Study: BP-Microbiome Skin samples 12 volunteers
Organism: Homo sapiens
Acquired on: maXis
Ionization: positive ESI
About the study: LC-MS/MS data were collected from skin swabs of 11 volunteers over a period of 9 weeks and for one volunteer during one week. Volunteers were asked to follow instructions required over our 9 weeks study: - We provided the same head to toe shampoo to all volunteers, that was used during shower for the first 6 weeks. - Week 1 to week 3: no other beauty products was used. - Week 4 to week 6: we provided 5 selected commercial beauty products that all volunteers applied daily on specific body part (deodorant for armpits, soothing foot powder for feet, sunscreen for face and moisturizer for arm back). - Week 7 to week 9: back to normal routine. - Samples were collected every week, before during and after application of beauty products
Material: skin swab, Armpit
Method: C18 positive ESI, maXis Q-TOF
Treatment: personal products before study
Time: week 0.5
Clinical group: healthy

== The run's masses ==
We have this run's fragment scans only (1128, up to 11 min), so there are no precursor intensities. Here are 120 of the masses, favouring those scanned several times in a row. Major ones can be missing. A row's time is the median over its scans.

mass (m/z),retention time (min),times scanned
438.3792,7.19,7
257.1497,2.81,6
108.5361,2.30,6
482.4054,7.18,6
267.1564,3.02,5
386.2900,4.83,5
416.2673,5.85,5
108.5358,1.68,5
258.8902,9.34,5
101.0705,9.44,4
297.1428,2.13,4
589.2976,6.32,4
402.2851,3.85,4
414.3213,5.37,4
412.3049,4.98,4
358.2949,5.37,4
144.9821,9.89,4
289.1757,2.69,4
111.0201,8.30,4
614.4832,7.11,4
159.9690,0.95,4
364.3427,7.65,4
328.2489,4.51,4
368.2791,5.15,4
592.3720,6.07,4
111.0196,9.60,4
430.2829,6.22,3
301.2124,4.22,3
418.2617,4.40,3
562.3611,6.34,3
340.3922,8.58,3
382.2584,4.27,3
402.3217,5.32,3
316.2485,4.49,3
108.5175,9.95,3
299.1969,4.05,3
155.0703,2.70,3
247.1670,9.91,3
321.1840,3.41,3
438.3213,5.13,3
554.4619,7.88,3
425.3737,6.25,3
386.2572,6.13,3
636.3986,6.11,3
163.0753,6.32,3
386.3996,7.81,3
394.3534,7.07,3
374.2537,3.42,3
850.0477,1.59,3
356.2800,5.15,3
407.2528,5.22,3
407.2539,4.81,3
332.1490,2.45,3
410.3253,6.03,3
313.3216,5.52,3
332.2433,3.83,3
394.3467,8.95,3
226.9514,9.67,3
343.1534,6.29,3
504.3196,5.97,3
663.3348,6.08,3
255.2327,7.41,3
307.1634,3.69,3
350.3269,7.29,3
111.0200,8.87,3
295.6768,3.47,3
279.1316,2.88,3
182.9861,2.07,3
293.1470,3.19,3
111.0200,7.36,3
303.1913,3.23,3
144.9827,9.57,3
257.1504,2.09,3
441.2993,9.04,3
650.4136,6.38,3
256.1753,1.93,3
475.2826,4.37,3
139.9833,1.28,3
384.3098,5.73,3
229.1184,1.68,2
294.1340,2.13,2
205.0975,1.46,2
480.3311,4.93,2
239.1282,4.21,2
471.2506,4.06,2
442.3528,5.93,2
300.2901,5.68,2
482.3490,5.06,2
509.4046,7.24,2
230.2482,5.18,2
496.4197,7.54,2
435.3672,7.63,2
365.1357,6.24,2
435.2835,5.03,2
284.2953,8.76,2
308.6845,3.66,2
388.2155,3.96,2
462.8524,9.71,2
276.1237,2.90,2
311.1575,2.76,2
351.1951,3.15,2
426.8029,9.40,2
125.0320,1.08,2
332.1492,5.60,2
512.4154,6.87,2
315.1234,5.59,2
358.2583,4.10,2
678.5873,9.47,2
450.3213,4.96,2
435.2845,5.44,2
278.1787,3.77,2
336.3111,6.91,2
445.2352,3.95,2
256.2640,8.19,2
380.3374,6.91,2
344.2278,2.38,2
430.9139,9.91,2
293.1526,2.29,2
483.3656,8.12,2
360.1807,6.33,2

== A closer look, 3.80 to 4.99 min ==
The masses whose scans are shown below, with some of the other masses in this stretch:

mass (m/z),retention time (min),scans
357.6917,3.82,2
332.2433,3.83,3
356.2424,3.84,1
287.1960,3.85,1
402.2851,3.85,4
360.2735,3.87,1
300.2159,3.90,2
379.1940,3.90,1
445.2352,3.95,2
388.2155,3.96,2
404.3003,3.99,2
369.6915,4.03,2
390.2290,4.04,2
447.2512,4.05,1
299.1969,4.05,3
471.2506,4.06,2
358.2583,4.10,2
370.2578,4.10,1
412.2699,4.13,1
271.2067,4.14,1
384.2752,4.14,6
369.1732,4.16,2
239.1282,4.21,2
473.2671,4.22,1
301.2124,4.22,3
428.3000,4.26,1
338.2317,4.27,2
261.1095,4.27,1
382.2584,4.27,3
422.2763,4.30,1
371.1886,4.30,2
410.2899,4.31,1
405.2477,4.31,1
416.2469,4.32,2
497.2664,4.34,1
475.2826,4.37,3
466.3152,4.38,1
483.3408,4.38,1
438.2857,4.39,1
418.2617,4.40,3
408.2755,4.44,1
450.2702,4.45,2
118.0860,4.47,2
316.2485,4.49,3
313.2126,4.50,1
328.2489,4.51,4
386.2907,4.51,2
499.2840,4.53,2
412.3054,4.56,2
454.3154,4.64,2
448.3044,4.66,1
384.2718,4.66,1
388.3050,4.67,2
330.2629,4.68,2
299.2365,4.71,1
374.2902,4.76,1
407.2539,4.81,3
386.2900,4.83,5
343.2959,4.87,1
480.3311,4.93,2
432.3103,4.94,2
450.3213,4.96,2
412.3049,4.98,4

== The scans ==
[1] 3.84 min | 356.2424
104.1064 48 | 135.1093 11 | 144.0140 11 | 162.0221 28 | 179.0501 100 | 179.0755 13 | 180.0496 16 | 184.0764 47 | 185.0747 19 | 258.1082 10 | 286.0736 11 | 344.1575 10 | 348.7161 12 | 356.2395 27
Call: Fragments with one fitting formula: 104.1064 C5H14NO+. No formula scored well. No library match.

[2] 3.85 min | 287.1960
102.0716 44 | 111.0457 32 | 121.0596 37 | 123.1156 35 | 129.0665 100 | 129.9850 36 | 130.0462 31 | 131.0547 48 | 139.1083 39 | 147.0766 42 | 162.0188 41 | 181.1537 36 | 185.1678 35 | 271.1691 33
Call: Tentative composition C14H27N2O4+. Much of the strong signal is not assigned to this ion.

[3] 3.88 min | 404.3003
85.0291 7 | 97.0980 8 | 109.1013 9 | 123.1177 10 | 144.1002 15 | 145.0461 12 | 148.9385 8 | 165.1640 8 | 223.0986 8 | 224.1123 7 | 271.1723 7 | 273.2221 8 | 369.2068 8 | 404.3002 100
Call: [M+H]+ of CAR 14:0;O2, C21H41NO6 (rule-based lipid annotation). Only the carbons, unsaturation and extra oxygens of the chain are known.
Peaks:
  85.0291 C4H5O2+
  109.1013 C8H13+
  123.1177 C9H15+
  165.1640 C12H21+
  224.1123 C8H18NO6+
  273.2221 C19H29O+
  404.3002 precursor

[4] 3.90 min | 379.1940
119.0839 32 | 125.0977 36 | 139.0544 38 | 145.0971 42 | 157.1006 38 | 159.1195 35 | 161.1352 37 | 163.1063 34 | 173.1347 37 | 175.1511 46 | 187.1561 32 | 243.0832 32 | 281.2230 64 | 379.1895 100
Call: Tentative composition C21H31O4S+. Much of the strong signal is not assigned to this ion.

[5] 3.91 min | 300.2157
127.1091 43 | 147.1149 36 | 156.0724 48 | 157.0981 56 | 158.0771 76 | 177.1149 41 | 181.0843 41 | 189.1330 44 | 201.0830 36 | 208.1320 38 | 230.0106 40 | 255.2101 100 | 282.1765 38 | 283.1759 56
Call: Tentative composition C16H30NO4+. This scan alone may not settle the call. Much of the strong signal is not assigned to this ion.

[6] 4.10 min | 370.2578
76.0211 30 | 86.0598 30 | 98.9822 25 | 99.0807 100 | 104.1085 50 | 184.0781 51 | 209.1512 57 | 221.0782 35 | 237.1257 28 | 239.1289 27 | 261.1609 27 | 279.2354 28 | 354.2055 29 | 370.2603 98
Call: Tentative composition C20H36NO5+. Much of the strong signal is not assigned to this ion.

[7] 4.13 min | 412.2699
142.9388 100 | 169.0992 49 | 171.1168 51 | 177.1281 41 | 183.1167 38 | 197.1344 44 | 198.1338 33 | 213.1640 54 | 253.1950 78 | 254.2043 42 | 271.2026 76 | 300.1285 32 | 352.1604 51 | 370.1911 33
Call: Fragments with one fitting formula: 171.1168 C13H15+. No formula scored well. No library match.

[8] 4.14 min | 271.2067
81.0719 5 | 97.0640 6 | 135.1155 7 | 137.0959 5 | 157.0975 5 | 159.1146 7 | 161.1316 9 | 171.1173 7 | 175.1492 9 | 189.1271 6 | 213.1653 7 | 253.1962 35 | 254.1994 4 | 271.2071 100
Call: Ion formula C19H27O+; adduct and structure open.
Peaks:
  97.0640 C6H9O+
  135.1155 C10H15+
  137.0959 C9H13O+
  161.1316 C12H17+
  171.1173 C13H15+
  175.1492 C13H19+
  189.1271 C13H17O+
  213.1653 C16H21+
  253.1962 C19H25+
  271.2071 precursor

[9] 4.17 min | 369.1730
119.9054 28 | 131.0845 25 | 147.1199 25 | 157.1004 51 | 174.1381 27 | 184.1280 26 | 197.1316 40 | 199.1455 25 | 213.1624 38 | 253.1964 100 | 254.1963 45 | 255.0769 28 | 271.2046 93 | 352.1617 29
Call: Ion C19H29O5S+, likely [M+H]+ of C19H28O5S; structure open. Likely class: Steroids and steroid derivatives.
Ranked candidates for C19H28O5S [M+H]+:
  dehydroepiandrosterone sulfate, CC12CCC3C(CC=C4CC(OS(=O)(=O)O)CCC43C)C1CCC2=O 0.18
  CC1CC2C(CC=C3CC(OS(=O)(=O)O)CCC32C)C2CCC(=O)C12 0.10
  CC12CCC3C(CC=C4CC(OSOOO)CCC43C)C1CCC2=O 0.03
  other 0.69
Peaks:
  131.0845 C10H11+
  147.1199 C8H19S+
  157.1004 C12H13+
  197.1316 C15H17+
  213.1624 C16H21+
  253.1964 C16H29S+
  271.2046 C19H27O+

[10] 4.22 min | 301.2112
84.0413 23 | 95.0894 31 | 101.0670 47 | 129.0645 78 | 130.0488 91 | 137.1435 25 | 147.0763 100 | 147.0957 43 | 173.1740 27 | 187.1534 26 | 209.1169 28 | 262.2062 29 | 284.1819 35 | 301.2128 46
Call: Tentatively Gln-C10:0, CCCCCCCCCC(=O)NC(CCC(N)=O)C(=O)O or a related isomer (C15H28N2O4, [M+H]+).

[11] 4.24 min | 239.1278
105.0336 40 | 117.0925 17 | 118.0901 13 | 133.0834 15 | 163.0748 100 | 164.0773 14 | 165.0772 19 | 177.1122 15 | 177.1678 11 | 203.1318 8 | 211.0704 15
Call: Ion C13H19O4+, likely [M+H]+ of C13H18O4; structure open. This scan alone may not settle the call.
Ranked candidates for C13H18O4 [M+H]+:
  1-(2-hydroxypropoxy)propan-2-yl benzoate, CC(O)COCC(C)OC(=O)c1ccccc1 0.37
  1-(1-hydroxypropan-2-yloxy)propan-2-yl benzoate, CC(CO)OCC(C)OC(=O)c1ccccc1 0.09
  other 0.54
Peaks:
  105.0336 C7H5O+
  163.0748 C10H11O2+

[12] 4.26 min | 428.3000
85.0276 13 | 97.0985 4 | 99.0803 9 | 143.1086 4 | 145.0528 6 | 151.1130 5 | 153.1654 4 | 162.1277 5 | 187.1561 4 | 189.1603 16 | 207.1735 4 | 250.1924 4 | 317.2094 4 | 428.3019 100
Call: acylcarnitine; CAR 16:2;O2; C23H41NO6; [M+H]+. Only the carbons, unsaturation and extra oxygens of the chain are known.
Peaks:
  85.0276 C4H5O2+
  99.0803 C6H11O+
  151.1130 C10H15O+
  162.1277 C11H16N+
  207.1735 C14H23O+
  317.2094 C20H29O3+
  428.3019 precursor

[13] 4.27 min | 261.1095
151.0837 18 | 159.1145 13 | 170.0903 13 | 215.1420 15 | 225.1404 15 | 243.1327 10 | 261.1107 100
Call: Elutes with scan 11, and together they fit one molecule, C13H18O4, as [M+H]+ there and [M+Na]+ here. That would make the ion C13H18NaO4+.

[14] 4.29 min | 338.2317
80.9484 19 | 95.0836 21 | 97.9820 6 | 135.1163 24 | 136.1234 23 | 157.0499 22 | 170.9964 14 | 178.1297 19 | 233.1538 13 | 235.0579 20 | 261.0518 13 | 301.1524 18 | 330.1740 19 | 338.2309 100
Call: Tentative composition C17H33NNaO4+. Another ion of the same compound would help confirm this.

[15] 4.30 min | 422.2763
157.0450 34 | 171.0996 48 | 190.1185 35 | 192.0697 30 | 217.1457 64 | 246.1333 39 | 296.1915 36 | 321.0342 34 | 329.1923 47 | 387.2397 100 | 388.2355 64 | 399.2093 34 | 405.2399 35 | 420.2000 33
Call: Ion formula C20H40NO8+; adduct and structure open. This scan alone may not settle the call. Much of the strong signal is not assigned to this ion.

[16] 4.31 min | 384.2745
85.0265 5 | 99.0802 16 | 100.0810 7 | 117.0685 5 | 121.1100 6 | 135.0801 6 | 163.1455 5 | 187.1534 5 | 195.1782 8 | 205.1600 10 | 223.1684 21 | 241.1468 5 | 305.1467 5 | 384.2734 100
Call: Tentative composition C21H38NO5+.

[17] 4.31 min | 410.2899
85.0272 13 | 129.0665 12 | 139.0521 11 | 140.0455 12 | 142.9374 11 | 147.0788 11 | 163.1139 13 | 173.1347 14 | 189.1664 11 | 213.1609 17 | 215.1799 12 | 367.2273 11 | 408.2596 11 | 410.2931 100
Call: Tentative composition C23H40NO5+. The call may need more than this one scan.

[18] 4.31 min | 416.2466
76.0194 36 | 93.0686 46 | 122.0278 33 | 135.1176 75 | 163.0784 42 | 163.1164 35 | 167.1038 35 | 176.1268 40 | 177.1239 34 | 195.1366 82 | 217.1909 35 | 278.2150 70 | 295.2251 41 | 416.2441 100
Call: Fragments with one fitting formula: 135.1176 C10H15+. No formula scored well. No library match.

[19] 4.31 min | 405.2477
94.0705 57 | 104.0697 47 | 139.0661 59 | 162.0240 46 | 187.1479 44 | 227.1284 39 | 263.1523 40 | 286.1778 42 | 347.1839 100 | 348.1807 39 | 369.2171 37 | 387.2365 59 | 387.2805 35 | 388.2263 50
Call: Tentative composition C21H35F2O5+. This scan alone may not settle the call. Much of the strong signal is not assigned to this ion.

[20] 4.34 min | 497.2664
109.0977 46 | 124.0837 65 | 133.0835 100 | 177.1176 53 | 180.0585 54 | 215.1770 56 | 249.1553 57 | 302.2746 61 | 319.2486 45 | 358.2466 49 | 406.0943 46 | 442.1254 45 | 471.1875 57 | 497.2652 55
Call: Tentative composition C25H41N2O6S+. This scan alone may not settle the call.

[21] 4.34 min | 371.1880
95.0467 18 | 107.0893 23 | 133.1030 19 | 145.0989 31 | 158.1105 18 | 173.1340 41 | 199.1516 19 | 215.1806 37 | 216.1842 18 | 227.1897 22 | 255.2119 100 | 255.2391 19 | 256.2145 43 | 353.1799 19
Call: Tentative composition C19H31O5S+. Much of the strong signal is not assigned to this ion.

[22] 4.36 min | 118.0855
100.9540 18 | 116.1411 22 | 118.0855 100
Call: Ion formula C5H12NO2+; adduct and structure open. This scan alone may not settle the call.

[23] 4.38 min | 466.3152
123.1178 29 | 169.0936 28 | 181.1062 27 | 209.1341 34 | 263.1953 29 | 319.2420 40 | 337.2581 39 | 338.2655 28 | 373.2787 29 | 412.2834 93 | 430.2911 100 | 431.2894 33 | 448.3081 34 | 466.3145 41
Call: Tentatively glycocholic acid, CC(CCC(=O)NCC(=O)O)C1CCC2C3C(O)CC4CC(O)CCC4(C)C3CC(O)C12C or a related isomer (C26H43NO6, [M+H]+). Likely class: Steroids and steroid derivatives.
Peaks:
  123.1178 C9H15+
  181.1062 C7H17O5+
  209.1341 C16H17+
  319.2420 C24H31+
  337.2581 C17H37O6+
  338.2655 C20H36NO3+
  412.2834 C26H38NO3+
  430.2911 C26H40NO4+
  448.3081 C26H42NO5+
  466.3145 precursor

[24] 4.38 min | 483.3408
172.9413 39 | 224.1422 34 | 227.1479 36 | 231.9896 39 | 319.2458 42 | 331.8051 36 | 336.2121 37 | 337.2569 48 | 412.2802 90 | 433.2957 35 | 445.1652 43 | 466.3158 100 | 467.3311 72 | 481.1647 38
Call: Elutes with scan 23, and the two masses fit one molecule, C26H43NO6, as [M+H]+ there and [M+NH4]+ here. Tentatively glycocholic acid, CC(CCC(=O)NCC(=O)O)C1CCC2C3C(O)CC4CC(O)CCC4(C)C3CC(O)C12C or a related isomer (C26H43NO6, [M+NH4]+). This scan alone may not settle the call.
Peaks:
  224.1422 C16H18N+
  319.2458 C17H35O5+
  337.2569 C17H37O6+
  466.3158 C26H44NO6+

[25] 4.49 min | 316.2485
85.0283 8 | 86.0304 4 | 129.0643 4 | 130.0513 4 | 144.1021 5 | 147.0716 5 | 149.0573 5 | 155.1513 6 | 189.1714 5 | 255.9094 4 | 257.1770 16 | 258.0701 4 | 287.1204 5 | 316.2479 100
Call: CAR 10:0, C17H33NO4, [M+H]+; acylcarnitine by its class-specific fragments.
Peaks:
  85.0283 C4H5O2+
  144.1021 C7H14NO2+
  316.2479 precursor

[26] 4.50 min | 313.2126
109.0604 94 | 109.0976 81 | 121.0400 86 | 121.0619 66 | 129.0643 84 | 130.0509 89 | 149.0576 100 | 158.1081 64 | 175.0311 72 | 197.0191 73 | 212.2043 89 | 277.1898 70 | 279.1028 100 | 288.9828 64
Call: Tentative composition C16H29N2O4+. This scan alone may not settle the call.

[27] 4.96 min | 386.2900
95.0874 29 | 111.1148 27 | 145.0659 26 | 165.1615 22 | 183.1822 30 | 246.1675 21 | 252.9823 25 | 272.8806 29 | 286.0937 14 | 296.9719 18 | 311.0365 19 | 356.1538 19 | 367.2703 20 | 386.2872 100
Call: Tentative composition C21H40NO5+. This scan alone may not settle the call.

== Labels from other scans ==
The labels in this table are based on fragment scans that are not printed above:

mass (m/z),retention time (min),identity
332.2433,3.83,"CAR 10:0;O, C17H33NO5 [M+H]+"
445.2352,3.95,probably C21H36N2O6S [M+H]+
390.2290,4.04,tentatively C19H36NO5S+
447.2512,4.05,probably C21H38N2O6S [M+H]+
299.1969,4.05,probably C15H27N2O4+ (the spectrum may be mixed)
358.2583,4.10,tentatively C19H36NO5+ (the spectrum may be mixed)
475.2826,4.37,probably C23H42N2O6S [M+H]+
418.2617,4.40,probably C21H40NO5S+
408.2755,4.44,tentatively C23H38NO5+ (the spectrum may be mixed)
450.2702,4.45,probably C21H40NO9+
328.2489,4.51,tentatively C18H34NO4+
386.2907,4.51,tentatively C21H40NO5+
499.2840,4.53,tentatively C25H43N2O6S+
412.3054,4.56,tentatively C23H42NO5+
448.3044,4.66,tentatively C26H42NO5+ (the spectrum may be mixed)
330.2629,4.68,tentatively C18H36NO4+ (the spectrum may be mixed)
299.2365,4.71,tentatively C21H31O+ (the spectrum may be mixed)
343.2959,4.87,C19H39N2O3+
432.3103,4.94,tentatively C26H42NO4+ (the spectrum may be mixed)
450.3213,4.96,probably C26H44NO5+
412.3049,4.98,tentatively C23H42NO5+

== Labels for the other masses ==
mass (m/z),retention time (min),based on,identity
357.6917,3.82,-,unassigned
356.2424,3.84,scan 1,unassigned
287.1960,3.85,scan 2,tentatively C14H27N2O4+ (the spectrum may be mixed)
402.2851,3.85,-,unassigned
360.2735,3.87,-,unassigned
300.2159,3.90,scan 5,tentatively C16H30NO4+ (the spectrum may be mixed)
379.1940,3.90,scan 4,tentatively C21H31O4S+ (the spectrum may be mixed)
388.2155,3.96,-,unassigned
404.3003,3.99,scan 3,"CAR 14:0;O2, C21H41NO6 [M+H]+"
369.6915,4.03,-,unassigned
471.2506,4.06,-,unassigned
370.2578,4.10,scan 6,tentatively C20H36NO5+ (the spectrum may be mixed)
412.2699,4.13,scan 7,unassigned
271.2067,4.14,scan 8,C19H27O+
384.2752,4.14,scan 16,tentatively C21H38NO5+
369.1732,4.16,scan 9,probably C19H28O5S [M+H]+
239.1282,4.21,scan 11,probably C13H18O4 [M+H]+
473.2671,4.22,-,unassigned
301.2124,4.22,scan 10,"tentatively Gln-C10:0 or an isomer, C15H28N2O4 [M+H]+"
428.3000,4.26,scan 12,"CAR 16:2;O2, C23H41NO6 [M+H]+"
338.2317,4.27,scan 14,tentatively C17H33NNaO4+
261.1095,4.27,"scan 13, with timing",probably [M+Na]+ of the molecule that gives 239.1282 (C13H18O4)
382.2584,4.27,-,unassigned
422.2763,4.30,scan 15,probably C20H40NO8+ (the spectrum may be mixed)
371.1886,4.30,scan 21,tentatively C19H31O5S+ (the spectrum may be mixed)
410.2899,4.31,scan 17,tentatively C23H40NO5+
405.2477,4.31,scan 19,tentatively C21H35F2O5+ (the spectrum may be mixed)
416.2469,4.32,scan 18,unassigned
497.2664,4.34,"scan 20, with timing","tentatively C25H41N2O6S+, though it may just be [M+Na]+ of the molecule that gives 475.2826 (C23H42N2O6S)"
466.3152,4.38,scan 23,"tentatively glycocholic acid or an isomer, C26H43NO6 [M+H]+"
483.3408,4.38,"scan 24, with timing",probably [M+NH4]+ of the molecule that gives 466.3152 (tentatively glycocholic acid or an isomer)
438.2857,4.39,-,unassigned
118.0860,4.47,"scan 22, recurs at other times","probably C5H12NO2+ (perhaps background, or a peak's tail)"
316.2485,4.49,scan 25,"CAR 10:0, C17H33NO4 [M+H]+"
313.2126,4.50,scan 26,tentatively C16H29N2O4+
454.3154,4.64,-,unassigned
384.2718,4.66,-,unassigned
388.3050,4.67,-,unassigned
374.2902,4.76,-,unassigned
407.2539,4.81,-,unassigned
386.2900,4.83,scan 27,tentatively C21H40NO5+
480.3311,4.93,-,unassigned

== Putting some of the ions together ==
- At 4.21 min, 2 masses probably come from one molecule, C13H18O4: 239.1282 [M+H]+ and 261.1095 [M+Na]+.
- At 4.38 min, 2 masses probably come from one molecule, tentatively glycocholic acid or an isomer (C26H43NO6): 466.3152 [M+H]+ and 483.3408 [M+NH4]+.